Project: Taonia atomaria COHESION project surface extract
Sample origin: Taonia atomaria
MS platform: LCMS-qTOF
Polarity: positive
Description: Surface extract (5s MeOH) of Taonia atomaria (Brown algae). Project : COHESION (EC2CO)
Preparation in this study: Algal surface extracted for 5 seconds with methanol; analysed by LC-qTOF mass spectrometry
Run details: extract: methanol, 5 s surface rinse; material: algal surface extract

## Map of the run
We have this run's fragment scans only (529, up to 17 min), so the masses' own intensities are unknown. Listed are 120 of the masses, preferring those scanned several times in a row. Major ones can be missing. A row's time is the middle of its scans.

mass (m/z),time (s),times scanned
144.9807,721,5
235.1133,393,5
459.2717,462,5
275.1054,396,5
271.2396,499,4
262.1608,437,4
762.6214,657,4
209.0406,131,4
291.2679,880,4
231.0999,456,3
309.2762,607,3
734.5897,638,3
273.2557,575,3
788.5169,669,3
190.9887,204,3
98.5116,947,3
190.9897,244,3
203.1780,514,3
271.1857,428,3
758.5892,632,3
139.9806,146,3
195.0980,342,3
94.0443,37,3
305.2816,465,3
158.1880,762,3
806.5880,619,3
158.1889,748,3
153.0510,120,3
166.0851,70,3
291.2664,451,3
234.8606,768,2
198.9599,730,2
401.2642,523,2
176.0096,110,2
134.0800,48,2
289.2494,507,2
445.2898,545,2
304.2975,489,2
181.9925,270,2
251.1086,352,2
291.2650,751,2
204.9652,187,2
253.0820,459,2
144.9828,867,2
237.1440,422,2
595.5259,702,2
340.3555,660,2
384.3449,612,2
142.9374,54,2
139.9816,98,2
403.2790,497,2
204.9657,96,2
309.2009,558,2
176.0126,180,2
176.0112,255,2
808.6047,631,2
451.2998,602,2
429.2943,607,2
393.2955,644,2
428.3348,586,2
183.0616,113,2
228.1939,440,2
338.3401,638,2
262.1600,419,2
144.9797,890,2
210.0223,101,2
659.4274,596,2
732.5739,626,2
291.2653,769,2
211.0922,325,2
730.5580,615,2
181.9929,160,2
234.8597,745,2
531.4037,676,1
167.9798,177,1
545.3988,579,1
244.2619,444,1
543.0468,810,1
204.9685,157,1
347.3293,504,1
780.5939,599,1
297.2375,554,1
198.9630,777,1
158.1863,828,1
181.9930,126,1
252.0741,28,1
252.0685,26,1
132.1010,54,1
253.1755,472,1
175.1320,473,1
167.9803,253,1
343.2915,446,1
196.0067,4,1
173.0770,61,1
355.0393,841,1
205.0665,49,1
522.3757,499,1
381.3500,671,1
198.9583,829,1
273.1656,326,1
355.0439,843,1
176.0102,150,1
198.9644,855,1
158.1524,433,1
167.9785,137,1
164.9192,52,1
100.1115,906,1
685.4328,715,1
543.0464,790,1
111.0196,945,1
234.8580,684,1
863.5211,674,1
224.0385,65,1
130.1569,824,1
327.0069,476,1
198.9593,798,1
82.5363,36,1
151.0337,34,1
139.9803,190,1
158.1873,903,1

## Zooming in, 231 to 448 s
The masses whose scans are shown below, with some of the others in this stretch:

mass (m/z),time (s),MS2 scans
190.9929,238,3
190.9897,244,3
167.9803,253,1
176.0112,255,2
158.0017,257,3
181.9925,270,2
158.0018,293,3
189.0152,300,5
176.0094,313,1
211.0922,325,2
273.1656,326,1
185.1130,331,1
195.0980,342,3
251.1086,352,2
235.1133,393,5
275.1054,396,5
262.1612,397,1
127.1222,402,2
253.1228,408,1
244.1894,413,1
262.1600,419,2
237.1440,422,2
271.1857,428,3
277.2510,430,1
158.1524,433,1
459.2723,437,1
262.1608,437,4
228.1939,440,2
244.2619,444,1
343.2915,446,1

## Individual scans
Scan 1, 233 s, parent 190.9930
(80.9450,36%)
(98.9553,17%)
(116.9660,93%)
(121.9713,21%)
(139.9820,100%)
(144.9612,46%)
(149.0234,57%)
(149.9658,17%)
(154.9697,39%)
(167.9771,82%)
Likely inorganic or metal-containing ion. Confidence 0.80.

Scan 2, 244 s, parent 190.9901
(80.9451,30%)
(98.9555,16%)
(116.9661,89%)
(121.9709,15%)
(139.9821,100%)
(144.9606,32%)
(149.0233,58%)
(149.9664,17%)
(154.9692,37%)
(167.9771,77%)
Likely calcium adduct ion: CaC4H9NO3S+. Confidence 0.61.

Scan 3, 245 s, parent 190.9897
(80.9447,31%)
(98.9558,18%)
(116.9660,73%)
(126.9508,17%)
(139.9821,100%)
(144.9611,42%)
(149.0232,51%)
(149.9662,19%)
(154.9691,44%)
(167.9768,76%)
Likely calcium adduct ion: CaC4H9NO3S+. Confidence 0.61.

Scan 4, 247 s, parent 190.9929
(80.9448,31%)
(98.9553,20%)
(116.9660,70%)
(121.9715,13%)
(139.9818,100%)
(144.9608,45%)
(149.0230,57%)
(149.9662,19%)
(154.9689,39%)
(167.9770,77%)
Likely inorganic or metal-containing ion. Confidence 0.80.

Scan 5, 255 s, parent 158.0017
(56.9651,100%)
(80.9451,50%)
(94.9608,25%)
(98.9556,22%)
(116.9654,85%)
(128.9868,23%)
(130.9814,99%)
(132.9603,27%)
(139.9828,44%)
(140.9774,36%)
Likely inorganic or metal-containing ion. Confidence 0.80.

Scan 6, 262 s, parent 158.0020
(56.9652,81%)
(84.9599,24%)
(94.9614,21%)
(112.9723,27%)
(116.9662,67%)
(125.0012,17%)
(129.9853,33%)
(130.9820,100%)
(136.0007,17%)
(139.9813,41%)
Likely inorganic or metal-containing ion. Confidence 0.80.

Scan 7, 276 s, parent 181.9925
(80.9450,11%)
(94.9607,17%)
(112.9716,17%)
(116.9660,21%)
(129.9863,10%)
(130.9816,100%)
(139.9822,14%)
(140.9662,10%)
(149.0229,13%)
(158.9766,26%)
Likely inorganic or metal-containing ion. Confidence 0.80.

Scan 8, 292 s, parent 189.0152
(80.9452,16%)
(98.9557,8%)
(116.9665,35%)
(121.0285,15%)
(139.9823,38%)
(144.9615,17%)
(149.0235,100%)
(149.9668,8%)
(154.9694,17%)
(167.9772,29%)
Likely inorganic or metal-containing ion. Confidence 0.80.

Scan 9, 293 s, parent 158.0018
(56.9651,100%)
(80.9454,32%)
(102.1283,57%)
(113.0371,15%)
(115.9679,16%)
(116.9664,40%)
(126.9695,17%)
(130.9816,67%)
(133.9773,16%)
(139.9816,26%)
Likely inorganic or metal-containing ion. Confidence 0.80.

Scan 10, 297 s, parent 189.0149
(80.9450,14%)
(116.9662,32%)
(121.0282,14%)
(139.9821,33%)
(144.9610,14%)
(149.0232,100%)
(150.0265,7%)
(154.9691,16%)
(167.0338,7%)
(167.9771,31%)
Likely inorganic or metal-containing ion. Confidence 0.80.

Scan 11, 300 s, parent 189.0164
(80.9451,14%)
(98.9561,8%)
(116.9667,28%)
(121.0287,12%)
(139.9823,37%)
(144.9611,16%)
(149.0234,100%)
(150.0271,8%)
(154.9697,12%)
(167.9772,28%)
Likely inorganic or metal-containing ion. Confidence 0.80.

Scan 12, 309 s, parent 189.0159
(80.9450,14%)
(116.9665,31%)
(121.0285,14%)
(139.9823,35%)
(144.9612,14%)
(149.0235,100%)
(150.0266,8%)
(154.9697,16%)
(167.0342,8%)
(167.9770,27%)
Likely inorganic or metal-containing ion. Confidence 0.80.

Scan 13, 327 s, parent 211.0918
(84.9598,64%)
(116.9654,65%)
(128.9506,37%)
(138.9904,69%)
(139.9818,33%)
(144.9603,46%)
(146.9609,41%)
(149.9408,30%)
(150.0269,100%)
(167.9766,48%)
Unknown.

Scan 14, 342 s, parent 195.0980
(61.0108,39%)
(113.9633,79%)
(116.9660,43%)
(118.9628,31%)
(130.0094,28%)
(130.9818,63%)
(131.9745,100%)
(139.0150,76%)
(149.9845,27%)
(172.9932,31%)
No confident match or formula.

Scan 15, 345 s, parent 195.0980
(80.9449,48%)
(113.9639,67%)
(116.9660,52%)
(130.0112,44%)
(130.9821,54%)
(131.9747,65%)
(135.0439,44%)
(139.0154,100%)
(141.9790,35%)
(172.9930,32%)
Unassigned.

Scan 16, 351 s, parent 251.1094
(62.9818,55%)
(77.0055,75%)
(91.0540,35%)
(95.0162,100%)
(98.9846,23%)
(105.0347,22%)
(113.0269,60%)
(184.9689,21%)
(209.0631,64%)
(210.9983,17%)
Losses from the precursor: C3H6 to 209.0631. Small ions: 91.0540 C7H7+. Commonly read as 91.0540 (benzyl or tropylium), though other structures fit.

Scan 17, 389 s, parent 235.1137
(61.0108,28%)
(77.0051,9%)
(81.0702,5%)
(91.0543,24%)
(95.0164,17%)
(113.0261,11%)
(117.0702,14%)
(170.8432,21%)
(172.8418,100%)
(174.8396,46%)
Small ions: 117.0702 C9H9+, 91.0543 C7H7+. Commonly read as 91.0543 (benzyl or tropylium), though other structures fit.

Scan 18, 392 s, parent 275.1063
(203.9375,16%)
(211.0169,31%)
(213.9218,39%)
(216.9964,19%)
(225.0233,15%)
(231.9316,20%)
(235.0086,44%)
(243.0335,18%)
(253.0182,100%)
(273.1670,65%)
No annotation.

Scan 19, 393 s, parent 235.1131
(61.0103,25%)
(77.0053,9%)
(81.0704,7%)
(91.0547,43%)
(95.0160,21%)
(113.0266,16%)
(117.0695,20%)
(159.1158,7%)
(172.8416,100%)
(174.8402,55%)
Small ions: 117.0695 C9H9+, 91.0547 C7H7+, 81.0704 C6H9+. Commonly read as 91.0547 (benzyl or tropylium), though other structures fit.

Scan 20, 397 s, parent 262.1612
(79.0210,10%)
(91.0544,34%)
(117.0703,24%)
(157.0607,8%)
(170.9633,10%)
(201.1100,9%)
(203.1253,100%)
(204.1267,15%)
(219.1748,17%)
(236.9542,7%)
Small ions: 117.0703 C9H9+, 91.0544 C7H7+. Commonly read as 91.0544 (benzyl or tropylium), though other structures fit.

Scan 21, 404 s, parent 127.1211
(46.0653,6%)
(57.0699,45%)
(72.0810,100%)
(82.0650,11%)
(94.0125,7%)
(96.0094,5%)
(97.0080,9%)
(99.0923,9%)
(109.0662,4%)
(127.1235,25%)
Ion formula probably C7H15N2+. Confidence 0.60.
Structure candidates for C7H14N2 [M+H]+, most likely first:
CCN=C=NCC(C)C (in silico) (7%)
N'-butyl-N-ethylmethanediimine, CCCCN=C=NCC (5%)
not listed (88%)
Peaks:
46.0653 C2H8N+ loss of C5H7N
57.0699 C4H9+ loss of C3H6N2
72.0810 C4H10N+ loss of C3H5N
82.0650 C5H8N+ loss of C2H7N
99.0923 C5H11N2+ loss of C2H4
127.1235 precursor

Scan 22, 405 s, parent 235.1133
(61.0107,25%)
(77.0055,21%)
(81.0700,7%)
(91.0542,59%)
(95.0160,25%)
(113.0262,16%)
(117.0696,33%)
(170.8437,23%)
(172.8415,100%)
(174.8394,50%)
Small ions: 117.0696 C9H9+, 91.0542 C7H7+, 81.0700 C6H9+. Commonly read as 91.0542 (benzyl or tropylium), though other structures fit.

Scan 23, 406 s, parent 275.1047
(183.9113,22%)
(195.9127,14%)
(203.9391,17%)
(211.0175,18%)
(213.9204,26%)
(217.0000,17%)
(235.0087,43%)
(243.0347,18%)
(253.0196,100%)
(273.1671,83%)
Ion formula probably C14H20NaO2S+. This ion alone may not settle the call. Some main peaks are unassigned, so the spectrum may be mixed.

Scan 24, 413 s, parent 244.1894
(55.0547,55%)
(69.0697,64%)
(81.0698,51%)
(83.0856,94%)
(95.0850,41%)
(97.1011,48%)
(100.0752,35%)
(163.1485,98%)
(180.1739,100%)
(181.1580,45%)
Ion C13H26NO3+, likely [M+H]+ of C13H25NO3; structure open. Confidence 0.91.
Structure candidates for C13H25NO3 [M+H]+, most likely first:
13-amino-13-oxotridecanoic acid, NC(=O)CCCCCCCCCCCC(=O)O (in silico) (14%)
not listed (86%)
Peaks:
55.0547 C4H7+ loss of C9H19NO3
69.0697 C5H9+ loss of C8H17NO3
81.0698 C6H9+ loss of C7H17NO3
83.0856 C6H11+ loss of C7H15NO3
95.0850 C7H11+ loss of C6H15NO3
97.1011 C7H13+ loss of C6H13NO3
100.0752 C5H10NO+ loss of C8H16O2
163.1485 C12H19+
180.1739 C12H22N+ loss of CH2O2 + H2O
181.1580 C12H21O+ loss of CH5NO2

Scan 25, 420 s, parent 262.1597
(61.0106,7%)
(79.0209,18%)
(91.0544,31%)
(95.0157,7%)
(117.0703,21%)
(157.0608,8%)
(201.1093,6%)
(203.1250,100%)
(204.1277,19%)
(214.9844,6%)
Small ions: 117.0703 C9H9+, 91.0544 C7H7+. Commonly read as 91.0544 (benzyl or tropylium), though other structures fit.

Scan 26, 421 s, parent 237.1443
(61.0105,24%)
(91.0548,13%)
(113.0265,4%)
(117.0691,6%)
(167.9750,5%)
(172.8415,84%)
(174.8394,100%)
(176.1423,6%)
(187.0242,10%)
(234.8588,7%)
Small ions: 91.0548 C7H7+.

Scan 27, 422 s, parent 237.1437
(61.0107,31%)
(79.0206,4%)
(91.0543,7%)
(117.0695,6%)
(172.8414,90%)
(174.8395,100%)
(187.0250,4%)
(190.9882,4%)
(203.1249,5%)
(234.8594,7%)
Small ions: 91.0543 C7H7+.

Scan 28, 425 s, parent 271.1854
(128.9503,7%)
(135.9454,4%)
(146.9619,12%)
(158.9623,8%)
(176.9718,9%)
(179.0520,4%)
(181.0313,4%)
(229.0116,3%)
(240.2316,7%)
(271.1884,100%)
Not annotated.

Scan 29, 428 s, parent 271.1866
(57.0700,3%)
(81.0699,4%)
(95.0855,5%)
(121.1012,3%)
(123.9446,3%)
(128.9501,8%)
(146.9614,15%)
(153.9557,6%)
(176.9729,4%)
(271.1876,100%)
Small ions: 57.0700 C4H9+.

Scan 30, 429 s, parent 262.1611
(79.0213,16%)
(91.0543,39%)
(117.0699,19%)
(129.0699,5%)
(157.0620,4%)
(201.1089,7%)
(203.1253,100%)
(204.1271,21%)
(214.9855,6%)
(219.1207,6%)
Small ions: 117.0699 C9H9+, 91.0543 C7H7+. Commonly read as 91.0543 (benzyl or tropylium), though other structures fit.

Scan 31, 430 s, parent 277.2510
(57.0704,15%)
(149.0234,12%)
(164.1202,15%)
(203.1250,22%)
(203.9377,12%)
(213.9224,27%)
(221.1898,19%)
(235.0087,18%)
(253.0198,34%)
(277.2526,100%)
Losses from the precursor: C4H8 to 221.1898. Small ions: 57.0704 C4H9+.

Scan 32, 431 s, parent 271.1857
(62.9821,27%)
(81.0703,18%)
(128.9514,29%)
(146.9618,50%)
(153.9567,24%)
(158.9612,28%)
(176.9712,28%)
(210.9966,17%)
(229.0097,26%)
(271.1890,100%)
Small ions: 81.0703 C6H9+.

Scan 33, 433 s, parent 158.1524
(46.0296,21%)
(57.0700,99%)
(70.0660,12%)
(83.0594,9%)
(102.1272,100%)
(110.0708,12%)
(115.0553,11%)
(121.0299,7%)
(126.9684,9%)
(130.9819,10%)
Ion C9H20NO+, likely [M+H]+ of C9H19NO; structure open. Confidence 0.77.
Peaks:
46.0296 CH4NO+ loss of C8H16
57.0700 C4H9+ loss of C5H11NO
70.0660 C4H8N+ loss of C5H12O
102.1272 C6H16N+ loss of C3H4O

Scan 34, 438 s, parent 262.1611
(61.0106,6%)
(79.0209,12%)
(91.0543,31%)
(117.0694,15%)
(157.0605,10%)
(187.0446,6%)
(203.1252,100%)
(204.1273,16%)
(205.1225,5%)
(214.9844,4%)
Small ions: 117.0694 C9H9+, 91.0543 C7H7+. Commonly read as 91.0543 (benzyl or tropylium), though other structures fit.

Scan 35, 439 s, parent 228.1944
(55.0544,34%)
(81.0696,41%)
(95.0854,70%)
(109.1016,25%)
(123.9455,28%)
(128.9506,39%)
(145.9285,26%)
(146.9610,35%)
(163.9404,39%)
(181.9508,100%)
Ion C13H26NO2+, likely [M+NH4]+ of C13H22O2; structure open. Some main peaks are unassigned, so the spectrum may be mixed.

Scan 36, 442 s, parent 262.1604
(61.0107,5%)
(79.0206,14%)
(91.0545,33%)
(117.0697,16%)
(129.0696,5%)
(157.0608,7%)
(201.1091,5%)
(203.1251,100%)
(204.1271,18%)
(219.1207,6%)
Small ions: 117.0697 C9H9+, 91.0545 C7H7+. Commonly read as 91.0545 (benzyl or tropylium), though other structures fit.

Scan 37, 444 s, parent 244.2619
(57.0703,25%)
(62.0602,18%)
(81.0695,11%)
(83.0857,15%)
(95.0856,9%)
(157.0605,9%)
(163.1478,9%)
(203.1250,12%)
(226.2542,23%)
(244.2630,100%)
Ion formula probably C15H34NO+.

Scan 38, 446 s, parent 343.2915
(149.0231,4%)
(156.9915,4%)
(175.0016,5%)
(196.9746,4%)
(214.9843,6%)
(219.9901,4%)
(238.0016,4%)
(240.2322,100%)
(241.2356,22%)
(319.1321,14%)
Ion formula C19H39N2O3+; adduct and structure open. Confidence 1.00.
Peaks:
240.2322 C15H30NO+ loss of C4H9NO2

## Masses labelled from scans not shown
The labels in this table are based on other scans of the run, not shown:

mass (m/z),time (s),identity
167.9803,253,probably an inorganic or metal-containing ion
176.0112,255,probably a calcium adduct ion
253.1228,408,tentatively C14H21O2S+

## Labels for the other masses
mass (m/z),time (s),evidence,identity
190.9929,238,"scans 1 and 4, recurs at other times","probably an inorganic or metal-containing ion (perhaps background, or a peak's tail)"
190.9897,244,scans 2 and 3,probably a calcium adduct ion
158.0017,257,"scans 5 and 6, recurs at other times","probably an inorganic or metal-containing ion (perhaps background, or a peak's tail)"
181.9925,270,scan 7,probably an inorganic or metal-containing ion
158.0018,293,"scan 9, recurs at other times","probably an inorganic or metal-containing ion (perhaps background, or a peak's tail)"
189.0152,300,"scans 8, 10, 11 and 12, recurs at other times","probably an inorganic or metal-containing ion (perhaps background, or a peak's tail)"
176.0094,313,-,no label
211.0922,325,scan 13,no label
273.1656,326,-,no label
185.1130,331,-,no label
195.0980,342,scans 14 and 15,no label
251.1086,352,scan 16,no label
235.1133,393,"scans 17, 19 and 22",no label
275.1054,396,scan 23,tentatively C14H20NaO2S+ (the spectrum may be mixed)
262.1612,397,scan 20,no label
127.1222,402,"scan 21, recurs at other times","tentatively C7H15N2+ (perhaps background, or a peak's tail)"
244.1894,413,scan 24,probably C13H25NO3 [M+H]+
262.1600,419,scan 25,no label
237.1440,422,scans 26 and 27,no label
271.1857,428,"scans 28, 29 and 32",no label
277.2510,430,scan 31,no label
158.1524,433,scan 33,probably C9H19NO [M+H]+
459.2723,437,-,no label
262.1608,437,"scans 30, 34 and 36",no label
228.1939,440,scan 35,probably C13H22O2 [M+NH4]+ (the spectrum may be mixed)
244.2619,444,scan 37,tentatively C15H34NO+
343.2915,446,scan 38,C19H39N2O3+